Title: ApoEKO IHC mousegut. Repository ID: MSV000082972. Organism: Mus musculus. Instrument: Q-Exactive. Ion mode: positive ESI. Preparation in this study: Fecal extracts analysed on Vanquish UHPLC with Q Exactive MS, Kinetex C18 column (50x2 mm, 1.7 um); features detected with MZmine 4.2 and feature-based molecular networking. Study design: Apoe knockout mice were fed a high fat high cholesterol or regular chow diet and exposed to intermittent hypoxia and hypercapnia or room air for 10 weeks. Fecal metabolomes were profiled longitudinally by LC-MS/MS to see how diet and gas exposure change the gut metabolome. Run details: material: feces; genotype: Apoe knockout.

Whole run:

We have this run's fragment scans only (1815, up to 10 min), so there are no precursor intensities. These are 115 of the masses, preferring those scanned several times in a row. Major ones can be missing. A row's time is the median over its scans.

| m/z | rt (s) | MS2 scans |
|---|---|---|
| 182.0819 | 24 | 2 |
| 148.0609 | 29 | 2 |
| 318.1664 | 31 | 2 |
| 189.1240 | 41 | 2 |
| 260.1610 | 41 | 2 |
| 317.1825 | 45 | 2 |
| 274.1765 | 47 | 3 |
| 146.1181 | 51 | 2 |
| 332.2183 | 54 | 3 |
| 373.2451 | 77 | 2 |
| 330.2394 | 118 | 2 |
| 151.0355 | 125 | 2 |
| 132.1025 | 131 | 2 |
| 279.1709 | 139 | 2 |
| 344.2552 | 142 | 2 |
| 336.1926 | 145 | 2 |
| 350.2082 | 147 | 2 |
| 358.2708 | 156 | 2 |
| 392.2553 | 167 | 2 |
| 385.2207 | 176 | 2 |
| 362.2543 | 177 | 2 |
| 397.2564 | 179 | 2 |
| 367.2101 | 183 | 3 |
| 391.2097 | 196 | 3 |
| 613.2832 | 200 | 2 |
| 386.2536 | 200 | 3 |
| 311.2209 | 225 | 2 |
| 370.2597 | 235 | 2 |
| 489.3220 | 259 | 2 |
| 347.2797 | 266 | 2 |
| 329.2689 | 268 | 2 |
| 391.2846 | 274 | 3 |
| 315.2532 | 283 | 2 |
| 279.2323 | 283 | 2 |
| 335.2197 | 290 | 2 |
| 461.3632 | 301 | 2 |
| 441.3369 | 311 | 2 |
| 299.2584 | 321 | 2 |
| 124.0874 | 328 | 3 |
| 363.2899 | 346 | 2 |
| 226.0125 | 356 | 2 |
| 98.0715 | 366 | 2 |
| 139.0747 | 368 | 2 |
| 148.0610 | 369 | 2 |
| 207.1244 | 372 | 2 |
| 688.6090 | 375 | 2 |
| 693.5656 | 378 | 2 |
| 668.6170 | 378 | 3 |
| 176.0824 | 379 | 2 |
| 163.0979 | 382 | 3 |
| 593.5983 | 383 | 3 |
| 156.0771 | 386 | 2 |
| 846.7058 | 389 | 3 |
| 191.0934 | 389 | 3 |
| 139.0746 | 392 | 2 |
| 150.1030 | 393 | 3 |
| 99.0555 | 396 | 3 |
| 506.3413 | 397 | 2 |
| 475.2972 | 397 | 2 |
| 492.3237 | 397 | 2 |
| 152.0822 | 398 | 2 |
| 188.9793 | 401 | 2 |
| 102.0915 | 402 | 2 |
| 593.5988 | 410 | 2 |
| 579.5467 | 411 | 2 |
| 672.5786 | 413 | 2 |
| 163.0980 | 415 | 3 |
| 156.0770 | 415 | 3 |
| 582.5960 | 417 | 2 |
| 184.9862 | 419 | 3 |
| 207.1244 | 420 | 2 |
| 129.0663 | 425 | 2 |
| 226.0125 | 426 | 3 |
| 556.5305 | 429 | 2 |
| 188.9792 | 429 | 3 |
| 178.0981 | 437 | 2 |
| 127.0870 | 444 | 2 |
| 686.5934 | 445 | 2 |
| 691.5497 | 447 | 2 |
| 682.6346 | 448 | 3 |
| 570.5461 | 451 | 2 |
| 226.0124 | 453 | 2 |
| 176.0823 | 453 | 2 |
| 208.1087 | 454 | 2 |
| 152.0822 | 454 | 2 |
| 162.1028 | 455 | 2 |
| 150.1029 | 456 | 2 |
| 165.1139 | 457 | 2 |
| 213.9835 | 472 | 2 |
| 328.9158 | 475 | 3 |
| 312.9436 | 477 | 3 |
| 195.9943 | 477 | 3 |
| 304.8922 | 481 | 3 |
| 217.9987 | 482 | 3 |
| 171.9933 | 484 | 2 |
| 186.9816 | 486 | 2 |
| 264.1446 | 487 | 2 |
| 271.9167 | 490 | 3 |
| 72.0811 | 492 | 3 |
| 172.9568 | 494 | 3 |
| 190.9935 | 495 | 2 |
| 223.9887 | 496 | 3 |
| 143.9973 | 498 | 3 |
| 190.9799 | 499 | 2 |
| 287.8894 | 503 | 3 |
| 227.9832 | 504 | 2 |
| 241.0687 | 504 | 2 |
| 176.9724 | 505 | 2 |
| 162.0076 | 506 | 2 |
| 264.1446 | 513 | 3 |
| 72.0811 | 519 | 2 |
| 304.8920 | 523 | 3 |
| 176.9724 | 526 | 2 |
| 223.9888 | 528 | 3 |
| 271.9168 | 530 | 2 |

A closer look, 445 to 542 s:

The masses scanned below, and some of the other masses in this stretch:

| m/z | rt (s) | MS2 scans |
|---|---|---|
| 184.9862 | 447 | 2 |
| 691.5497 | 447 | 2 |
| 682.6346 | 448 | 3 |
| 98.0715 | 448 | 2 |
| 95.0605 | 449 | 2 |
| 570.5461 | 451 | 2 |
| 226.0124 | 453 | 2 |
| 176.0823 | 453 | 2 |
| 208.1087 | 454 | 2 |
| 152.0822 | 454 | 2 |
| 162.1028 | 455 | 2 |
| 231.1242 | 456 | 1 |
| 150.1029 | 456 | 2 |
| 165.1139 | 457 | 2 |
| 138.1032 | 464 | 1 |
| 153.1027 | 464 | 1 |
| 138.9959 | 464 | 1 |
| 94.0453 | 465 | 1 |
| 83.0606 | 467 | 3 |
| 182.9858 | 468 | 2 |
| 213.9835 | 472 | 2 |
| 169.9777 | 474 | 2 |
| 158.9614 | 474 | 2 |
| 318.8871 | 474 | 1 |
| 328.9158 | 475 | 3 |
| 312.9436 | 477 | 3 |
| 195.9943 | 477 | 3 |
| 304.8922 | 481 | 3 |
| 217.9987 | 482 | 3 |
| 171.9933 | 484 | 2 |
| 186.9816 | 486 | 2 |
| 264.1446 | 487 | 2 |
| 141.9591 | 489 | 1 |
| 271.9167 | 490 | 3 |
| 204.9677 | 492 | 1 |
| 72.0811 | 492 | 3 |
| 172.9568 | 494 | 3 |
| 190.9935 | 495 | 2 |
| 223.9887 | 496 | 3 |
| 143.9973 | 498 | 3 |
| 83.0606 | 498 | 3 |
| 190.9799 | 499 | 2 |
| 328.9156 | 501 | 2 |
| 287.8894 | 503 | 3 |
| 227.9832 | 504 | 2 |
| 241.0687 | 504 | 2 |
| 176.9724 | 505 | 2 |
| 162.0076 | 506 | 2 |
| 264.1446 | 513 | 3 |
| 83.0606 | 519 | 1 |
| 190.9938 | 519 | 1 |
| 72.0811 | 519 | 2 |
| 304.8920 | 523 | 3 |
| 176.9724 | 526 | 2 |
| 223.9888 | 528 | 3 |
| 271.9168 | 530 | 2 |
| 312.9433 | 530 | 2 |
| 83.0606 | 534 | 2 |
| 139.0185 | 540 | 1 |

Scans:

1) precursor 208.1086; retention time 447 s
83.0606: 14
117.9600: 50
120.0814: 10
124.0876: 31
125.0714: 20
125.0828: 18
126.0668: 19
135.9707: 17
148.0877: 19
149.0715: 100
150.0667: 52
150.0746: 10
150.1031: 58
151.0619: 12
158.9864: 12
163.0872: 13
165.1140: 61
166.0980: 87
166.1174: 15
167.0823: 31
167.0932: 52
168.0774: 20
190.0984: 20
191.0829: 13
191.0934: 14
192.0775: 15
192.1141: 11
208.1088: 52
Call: Composition C10H14N3O2+; not identified further. Another ion of the same compound would help confirm this.
Peak assignments: 208.1088 precursor | 192.0775 C9H10N3O2+ (loss of CH4) | 191.0829 C10H11N2O2+ (loss of NH3) | 190.0984 C10H12N3O+ (loss of H2O) | 168.0774 C7H10N3O2+ (loss of C3H4) | 167.0823 C8H11N2O2+ (loss of C2H3N) | 166.0980 C8H12N3O+ (loss of C2H2O) | 163.0872 C9H11N2O+ (loss of CH3NO) | 150.1031 C8H12N3+ (loss of C2H2O2) | 150.0667 C7H8N3O+ (loss of C3H6O) | 149.0715 C8H9N2O+ (loss of C2H5NO) | 148.0877 C8H10N3+ (loss of C2H4O2) | 126.0668 C5H8N3O+ (loss of C5H6O) | 125.0714 C6H9N2O+ (loss of C4H5NO) | 124.0876 C6H10N3+ (loss of C4H4O2) | 120.0814 C8H10N+ (loss of C2H4N2O2) | 83.0606 C4H7N2+ (loss of C6H7NO2)

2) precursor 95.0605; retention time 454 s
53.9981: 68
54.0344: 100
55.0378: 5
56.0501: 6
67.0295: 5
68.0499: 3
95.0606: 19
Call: Composition C5H7N2+; not identified further.
Peak assignments: 95.0606 precursor | 67.0295 C3H3N2+ (loss of C2H4) | 56.0501 C3H6N+ (loss of C2HN) | 54.0344 C3H4N+ (loss of C2H3N)

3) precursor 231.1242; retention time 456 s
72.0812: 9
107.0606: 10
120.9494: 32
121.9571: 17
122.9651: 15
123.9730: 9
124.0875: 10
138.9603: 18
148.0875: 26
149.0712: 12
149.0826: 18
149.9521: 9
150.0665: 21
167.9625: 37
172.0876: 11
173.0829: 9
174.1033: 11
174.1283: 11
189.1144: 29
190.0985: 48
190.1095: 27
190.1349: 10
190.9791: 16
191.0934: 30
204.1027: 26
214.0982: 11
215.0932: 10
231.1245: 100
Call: Composition C12H15N4O+; not identified further. Another ion of the same compound would help confirm this.
Peak assignments: 231.1245 precursor | 215.0932 C11H11N4O+ (loss of CH4) | 214.0982 C12H12N3O+ (loss of NH3) | 191.0934 C9H11N4O+ (loss of C3H4) | 190.0985 C10H12N3O+ (loss of C2H3N) | 189.1144 C10H13N4+ (loss of C2H2O) | 174.1033 C10H12N3+ (loss of C2H3NO) | 173.0829 C9H9N4+ (loss of C3H6O) | 172.0876 C10H10N3+ (loss of C2H5NO) | 150.0665 C7H8N3O+ (loss of C5H7N) | 149.0826 C7H9N4+ (loss of C5H6O) | 149.0712 C8H9N2O+ (loss of C4H6N2) | 148.0875 C8H10N3+ (loss of C4H5NO) | 124.0875 C6H10N3+ (loss of C6H5NO) | 107.0606 C6H7N2+ (loss of C6H8N2O) | 72.0812 C4H10N+ (loss of C8H5N3O)

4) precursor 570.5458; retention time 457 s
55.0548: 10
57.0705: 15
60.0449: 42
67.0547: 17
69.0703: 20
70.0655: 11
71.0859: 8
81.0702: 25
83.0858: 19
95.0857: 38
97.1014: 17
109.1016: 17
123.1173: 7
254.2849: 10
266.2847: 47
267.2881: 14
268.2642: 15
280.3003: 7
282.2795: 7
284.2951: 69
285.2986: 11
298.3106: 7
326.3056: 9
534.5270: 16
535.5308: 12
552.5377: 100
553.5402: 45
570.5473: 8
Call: [M+H]+ of Cer 35:0;O3, C35H71NO4.
Peak assignments: 570.5473 precursor | 552.5377 C35H70NO3+ (loss of H2O) | 534.5270 C35H68NO2+ (loss of 2 H2O) | 326.3056 C20H40NO2+ | 298.3106 C19H40NO+ | 284.2951 C18H38NO+ | 282.2795 C18H36NO+ | 280.3003 C19H38N+ | 268.2642 C17H34NO+ | 266.2847 C18H36N+ | 254.2849 C17H36N+ | 123.1173 C9H15+ | 109.1016 C8H13+ | 97.1014 C7H13+ | 95.0857 C7H11+ | 83.0858 C6H11+ | 81.0702 C6H9+ | 71.0859 C5H11+ | 70.0655 C4H8N+ | 69.0703 C5H9+ | 67.0547 C5H7+ | 60.0449 C2H6NO+ | 57.0705 C4H9+ | 55.0548 C4H7+

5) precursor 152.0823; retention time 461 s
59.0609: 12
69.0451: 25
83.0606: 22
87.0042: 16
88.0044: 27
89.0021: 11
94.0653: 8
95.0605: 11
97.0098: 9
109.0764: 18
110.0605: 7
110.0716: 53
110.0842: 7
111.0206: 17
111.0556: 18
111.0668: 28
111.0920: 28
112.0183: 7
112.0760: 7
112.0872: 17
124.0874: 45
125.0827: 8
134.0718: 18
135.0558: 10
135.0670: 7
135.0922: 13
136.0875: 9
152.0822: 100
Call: Composition C7H10N3O+; not identified further.
Peak assignments: 152.0822 precursor | 135.0558 C7H7N2O+ (loss of NH3) | 134.0718 C7H8N3+ (loss of H2O) | 124.0874 C6H10N3+ (loss of CO) | 112.0760 C6H10NO+ (loss of CN2) | 111.0556 C5H7N2O+ (loss of C2H3N) | 110.0716 C5H8N3+ (loss of C2H2O) | 110.0605 C6H8NO+ (loss of CH2N2) | 109.0764 C6H9N2+ (loss of HNCO) | 95.0605 C5H7N2+ (loss of C2H3NO) | 94.0653 C6H8N+ (loss of CH2N2O) | 83.0606 C4H7N2+ (loss of C3H3NO) | 69.0451 C3H5N2+ (loss of C4H5NO) | 59.0609 C2H7N2+ (loss of C5H3NO)

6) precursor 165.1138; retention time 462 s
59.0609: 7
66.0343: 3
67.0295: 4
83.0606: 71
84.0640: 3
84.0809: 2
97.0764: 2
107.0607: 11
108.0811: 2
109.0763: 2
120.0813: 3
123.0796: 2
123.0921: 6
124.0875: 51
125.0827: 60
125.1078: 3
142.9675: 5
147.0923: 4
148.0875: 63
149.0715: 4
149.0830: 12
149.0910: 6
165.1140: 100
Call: Composition C8H13N4+; not identified further.
Peak assignments: 165.1140 precursor | 149.0830 C7H9N4+ (loss of CH4) | 148.0875 C8H10N3+ (loss of NH3) | 125.1078 C7H13N2+ (loss of CN2) | 125.0827 C5H9N4+ (loss of C3H4) | 124.0875 C6H10N3+ (loss of C2H3N) | 123.0921 C7H11N2+ (loss of CH2N2) | 107.0607 C6H7N2+ (loss of C2H6N2) | 83.0606 C4H7N2+ (loss of C4H6N2) | 67.0295 C3H3N2+ (loss of C5H10N2) | 66.0343 C4H4N+ (loss of C4H9N3) | 59.0609 C2H7N2+ (loss of C6H6N2)

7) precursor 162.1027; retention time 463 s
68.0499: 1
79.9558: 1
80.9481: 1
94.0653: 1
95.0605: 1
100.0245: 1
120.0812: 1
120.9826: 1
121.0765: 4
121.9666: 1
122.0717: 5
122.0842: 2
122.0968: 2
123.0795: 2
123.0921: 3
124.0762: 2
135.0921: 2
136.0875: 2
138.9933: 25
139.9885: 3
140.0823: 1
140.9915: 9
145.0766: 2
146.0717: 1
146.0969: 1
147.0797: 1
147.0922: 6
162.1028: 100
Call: Ion formula probably C9H12N3+. A better scan would help confirm this.

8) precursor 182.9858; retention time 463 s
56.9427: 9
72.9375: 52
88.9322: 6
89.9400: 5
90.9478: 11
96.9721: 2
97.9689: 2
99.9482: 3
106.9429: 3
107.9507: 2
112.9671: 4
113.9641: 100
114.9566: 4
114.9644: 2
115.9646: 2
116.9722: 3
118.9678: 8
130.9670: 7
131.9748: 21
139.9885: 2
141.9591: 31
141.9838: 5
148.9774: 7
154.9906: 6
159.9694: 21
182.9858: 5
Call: Likely inorganic or metal-containing ion.

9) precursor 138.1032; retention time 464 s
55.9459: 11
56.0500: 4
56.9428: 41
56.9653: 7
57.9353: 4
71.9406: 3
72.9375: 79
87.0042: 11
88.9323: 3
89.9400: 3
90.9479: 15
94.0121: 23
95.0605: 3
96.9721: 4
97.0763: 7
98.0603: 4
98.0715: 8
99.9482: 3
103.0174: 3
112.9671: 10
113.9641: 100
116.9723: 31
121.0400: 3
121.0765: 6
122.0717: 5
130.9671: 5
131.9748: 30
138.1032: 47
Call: Likely inorganic or metal-containing ion.

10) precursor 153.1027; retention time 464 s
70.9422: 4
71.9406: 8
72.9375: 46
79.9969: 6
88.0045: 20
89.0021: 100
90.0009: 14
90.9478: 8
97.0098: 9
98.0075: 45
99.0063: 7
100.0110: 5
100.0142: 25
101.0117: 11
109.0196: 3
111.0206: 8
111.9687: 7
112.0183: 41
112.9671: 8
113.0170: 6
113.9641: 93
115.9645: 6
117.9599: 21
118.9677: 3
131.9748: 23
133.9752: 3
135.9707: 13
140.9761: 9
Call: Ion formula probably C8H13N2O+. A better scan would help confirm this. Some main peaks are unassigned, so the spectrum may be mixed.

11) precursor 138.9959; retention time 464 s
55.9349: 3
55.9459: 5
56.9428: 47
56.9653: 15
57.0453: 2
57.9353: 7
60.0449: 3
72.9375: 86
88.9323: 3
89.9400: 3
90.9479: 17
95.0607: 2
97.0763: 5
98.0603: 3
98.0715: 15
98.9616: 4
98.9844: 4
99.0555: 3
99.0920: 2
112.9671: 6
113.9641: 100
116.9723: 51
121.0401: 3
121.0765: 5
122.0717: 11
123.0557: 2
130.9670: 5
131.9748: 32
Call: Likely inorganic or metal-containing ion.

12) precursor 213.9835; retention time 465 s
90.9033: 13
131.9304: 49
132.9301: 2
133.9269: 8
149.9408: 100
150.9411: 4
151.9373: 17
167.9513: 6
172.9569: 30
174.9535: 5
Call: Likely inorganic or metal-containing ion.

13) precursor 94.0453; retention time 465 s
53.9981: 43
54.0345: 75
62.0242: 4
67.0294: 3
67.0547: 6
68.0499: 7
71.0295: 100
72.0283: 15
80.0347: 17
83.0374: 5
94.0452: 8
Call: No annotation.

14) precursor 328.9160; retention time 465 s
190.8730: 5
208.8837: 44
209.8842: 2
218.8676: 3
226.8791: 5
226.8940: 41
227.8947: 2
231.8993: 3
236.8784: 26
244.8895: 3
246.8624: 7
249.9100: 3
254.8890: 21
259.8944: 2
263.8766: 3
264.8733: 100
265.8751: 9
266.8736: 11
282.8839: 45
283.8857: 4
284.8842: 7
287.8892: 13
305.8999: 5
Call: Likely inorganic or metal-containing ion.

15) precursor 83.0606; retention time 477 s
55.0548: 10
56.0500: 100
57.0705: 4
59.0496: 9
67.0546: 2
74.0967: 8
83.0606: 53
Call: Likely formula C4H6N2 ([M+H]+, ion C4H7N2+).
Ranked candidates for C4H6N2 [M+H]+: 0.29 Fomepizole, Cc1cn[nH]c1 | 0.06 4-methylimidazole, Cc1cnc[nH]1 | 0.65 other
Peak assignments: 83.0606 precursor | 56.0500 C3H6N+ (loss of HCN)

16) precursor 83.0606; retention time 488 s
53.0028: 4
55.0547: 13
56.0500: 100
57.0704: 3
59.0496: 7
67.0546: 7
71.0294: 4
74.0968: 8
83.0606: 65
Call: Likely formula C4H6N2 ([M+H]+, ion C4H7N2+).
Ranked candidates for C4H6N2 [M+H]+: 0.30 Fomepizole, Cc1cn[nH]c1 | 0.06 4-methylimidazole, Cc1cnc[nH]1 | 0.64 other
Peak assignments: 83.0606 precursor | 56.0500 C3H6N+ (loss of HCN)

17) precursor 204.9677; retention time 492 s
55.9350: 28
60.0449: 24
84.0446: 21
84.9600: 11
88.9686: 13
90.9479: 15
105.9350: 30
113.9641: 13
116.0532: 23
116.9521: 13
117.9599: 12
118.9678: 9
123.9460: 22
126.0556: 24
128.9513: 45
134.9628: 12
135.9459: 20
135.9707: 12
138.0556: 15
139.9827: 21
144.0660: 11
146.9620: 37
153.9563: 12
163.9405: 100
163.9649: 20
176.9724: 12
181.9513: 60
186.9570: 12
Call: Likely inorganic or metal-containing ion.

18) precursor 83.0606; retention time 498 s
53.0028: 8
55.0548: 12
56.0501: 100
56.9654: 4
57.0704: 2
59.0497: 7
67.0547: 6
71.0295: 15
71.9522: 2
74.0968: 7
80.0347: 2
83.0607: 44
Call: Likely formula C4H6N2 ([M+H]+, ion C4H7N2+).
Ranked candidates for C4H6N2 [M+H]+: 0.30 Fomepizole, Cc1cn[nH]c1 | 0.06 4-methylimidazole, Cc1cnc[nH]1 | 0.64 other
Peak assignments: 83.0607 precursor | 56.0501 C3H6N+ (loss of HCN)

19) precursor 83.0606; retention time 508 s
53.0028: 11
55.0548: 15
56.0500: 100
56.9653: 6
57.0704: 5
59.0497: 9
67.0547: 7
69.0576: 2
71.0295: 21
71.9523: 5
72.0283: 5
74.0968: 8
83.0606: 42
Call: Likely formula C4H6N2 ([M+H]+, ion C4H7N2+).
Ranked candidates for C4H6N2 [M+H]+: 0.30 Fomepizole, Cc1cn[nH]c1 | 0.06 4-methylimidazole, Cc1cnc[nH]1 | 0.64 other
Peak assignments: 83.0606 precursor | 56.0500 C3H6N+ (loss of HCN)

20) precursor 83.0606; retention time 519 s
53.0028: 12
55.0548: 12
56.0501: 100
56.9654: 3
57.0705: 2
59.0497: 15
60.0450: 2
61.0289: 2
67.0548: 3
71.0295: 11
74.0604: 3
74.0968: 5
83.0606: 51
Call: Likely formula C4H6N2 ([M+H]+, ion C4H7N2+).
Ranked candidates for C4H6N2 [M+H]+: 0.29 Fomepizole, Cc1cn[nH]c1 | 0.06 4-methylimidazole, Cc1cnc[nH]1 | 0.65 other
Peak assignments: 83.0606 precursor | 56.0501 C3H6N+ (loss of HCN)

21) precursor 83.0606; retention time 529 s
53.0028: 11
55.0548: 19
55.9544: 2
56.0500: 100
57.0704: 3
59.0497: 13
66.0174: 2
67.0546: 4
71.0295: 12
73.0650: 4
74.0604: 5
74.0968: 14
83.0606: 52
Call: Likely formula C4H6N2 ([M+H]+, ion C4H7N2+).
Ranked candidates for C4H6N2 [M+H]+: 0.29 Fomepizole, Cc1cn[nH]c1 | 0.06 4-methylimidazole, Cc1cnc[nH]1 | 0.65 other
Peak assignments: 83.0606 precursor | 56.0500 C3H6N+ (loss of HCN)

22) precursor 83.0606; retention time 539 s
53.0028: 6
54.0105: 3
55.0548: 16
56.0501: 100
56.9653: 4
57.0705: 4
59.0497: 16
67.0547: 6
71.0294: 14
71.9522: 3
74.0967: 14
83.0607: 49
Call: Likely formula C4H6N2 ([M+H]+, ion C4H7N2+).
Ranked candidates for C4H6N2 [M+H]+: 0.30 Fomepizole, Cc1cn[nH]c1 | 0.06 4-methylimidazole, Cc1cnc[nH]1 | 0.64 other
Peak assignments: 83.0607 precursor | 56.0501 C3H6N+ (loss of HCN)

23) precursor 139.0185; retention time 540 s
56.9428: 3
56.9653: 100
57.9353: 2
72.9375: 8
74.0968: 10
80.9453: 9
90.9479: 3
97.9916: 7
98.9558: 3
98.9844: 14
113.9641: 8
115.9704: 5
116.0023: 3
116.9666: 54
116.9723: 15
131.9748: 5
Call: Likely inorganic or metal-containing ion.

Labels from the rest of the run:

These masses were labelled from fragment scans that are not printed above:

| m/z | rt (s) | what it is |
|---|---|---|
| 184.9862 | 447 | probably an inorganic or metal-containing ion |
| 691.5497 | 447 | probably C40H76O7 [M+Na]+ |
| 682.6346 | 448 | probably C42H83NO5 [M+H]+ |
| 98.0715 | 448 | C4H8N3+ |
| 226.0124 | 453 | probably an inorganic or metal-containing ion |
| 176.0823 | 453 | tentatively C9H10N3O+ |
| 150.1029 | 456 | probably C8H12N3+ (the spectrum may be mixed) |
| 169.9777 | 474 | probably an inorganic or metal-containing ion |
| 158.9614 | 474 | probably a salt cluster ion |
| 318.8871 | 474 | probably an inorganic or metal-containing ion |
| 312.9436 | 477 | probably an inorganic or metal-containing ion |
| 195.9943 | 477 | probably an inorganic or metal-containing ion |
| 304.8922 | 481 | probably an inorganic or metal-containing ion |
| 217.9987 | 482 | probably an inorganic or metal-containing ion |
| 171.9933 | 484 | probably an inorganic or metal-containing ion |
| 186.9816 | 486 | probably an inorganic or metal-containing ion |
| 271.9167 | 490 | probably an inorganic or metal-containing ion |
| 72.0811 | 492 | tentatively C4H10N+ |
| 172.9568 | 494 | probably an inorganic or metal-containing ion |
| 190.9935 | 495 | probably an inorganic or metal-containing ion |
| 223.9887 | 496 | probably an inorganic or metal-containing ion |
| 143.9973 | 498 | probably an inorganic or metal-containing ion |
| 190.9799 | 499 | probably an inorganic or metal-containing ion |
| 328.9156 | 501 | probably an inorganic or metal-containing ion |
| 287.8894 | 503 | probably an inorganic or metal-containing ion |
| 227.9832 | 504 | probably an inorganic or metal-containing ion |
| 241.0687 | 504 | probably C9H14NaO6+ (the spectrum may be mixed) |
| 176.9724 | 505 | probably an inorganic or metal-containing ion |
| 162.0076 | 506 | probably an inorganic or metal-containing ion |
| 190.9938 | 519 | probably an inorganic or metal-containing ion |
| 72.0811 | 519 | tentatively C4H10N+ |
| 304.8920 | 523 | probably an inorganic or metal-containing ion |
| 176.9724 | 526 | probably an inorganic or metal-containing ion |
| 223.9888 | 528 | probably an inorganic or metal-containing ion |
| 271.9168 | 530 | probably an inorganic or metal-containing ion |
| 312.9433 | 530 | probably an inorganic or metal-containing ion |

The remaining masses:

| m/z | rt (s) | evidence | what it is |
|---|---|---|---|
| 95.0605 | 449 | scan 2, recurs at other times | C5H7N2+ (perhaps background, or a peak's tail) |
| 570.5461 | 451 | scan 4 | Cer 35:0;O3, C35H71NO4 [M+H]+ |
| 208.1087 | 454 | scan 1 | probably C10H14N3O2+ |
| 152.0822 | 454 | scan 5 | C7H10N3O+ |
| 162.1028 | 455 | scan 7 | tentatively C9H12N3+ |
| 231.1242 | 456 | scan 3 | probably C12H15N4O+ |
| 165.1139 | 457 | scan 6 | C8H13N4+ |
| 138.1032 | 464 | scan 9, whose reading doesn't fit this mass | unassigned |
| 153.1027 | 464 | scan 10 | tentatively C8H13N2O+ (the spectrum may be mixed) |
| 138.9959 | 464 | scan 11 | probably an inorganic or metal-containing ion |
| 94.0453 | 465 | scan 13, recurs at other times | unassigned (perhaps background, or a peak's tail) |
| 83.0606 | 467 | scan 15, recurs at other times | probably C4H6N2 [M+H]+ (perhaps background, or a peak's tail) |
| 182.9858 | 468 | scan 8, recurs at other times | probably an inorganic or metal-containing ion (perhaps background, or a peak's tail) |
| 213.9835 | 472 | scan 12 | probably an inorganic or metal-containing ion |
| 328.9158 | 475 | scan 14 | probably an inorganic or metal-containing ion |
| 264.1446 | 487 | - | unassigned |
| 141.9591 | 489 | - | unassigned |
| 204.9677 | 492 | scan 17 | probably an inorganic or metal-containing ion |
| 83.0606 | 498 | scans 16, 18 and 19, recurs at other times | probably C4H6N2 [M+H]+ (perhaps background, or a peak's tail) |
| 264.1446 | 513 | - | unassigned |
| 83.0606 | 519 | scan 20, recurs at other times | probably C4H6N2 [M+H]+ (perhaps background, or a peak's tail) |
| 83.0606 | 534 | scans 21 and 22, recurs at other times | probably C4H6N2 [M+H]+ (perhaps background, or a peak's tail) |
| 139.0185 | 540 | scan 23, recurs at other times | probably an inorganic or metal-containing ion (perhaps background, or a peak's tail) |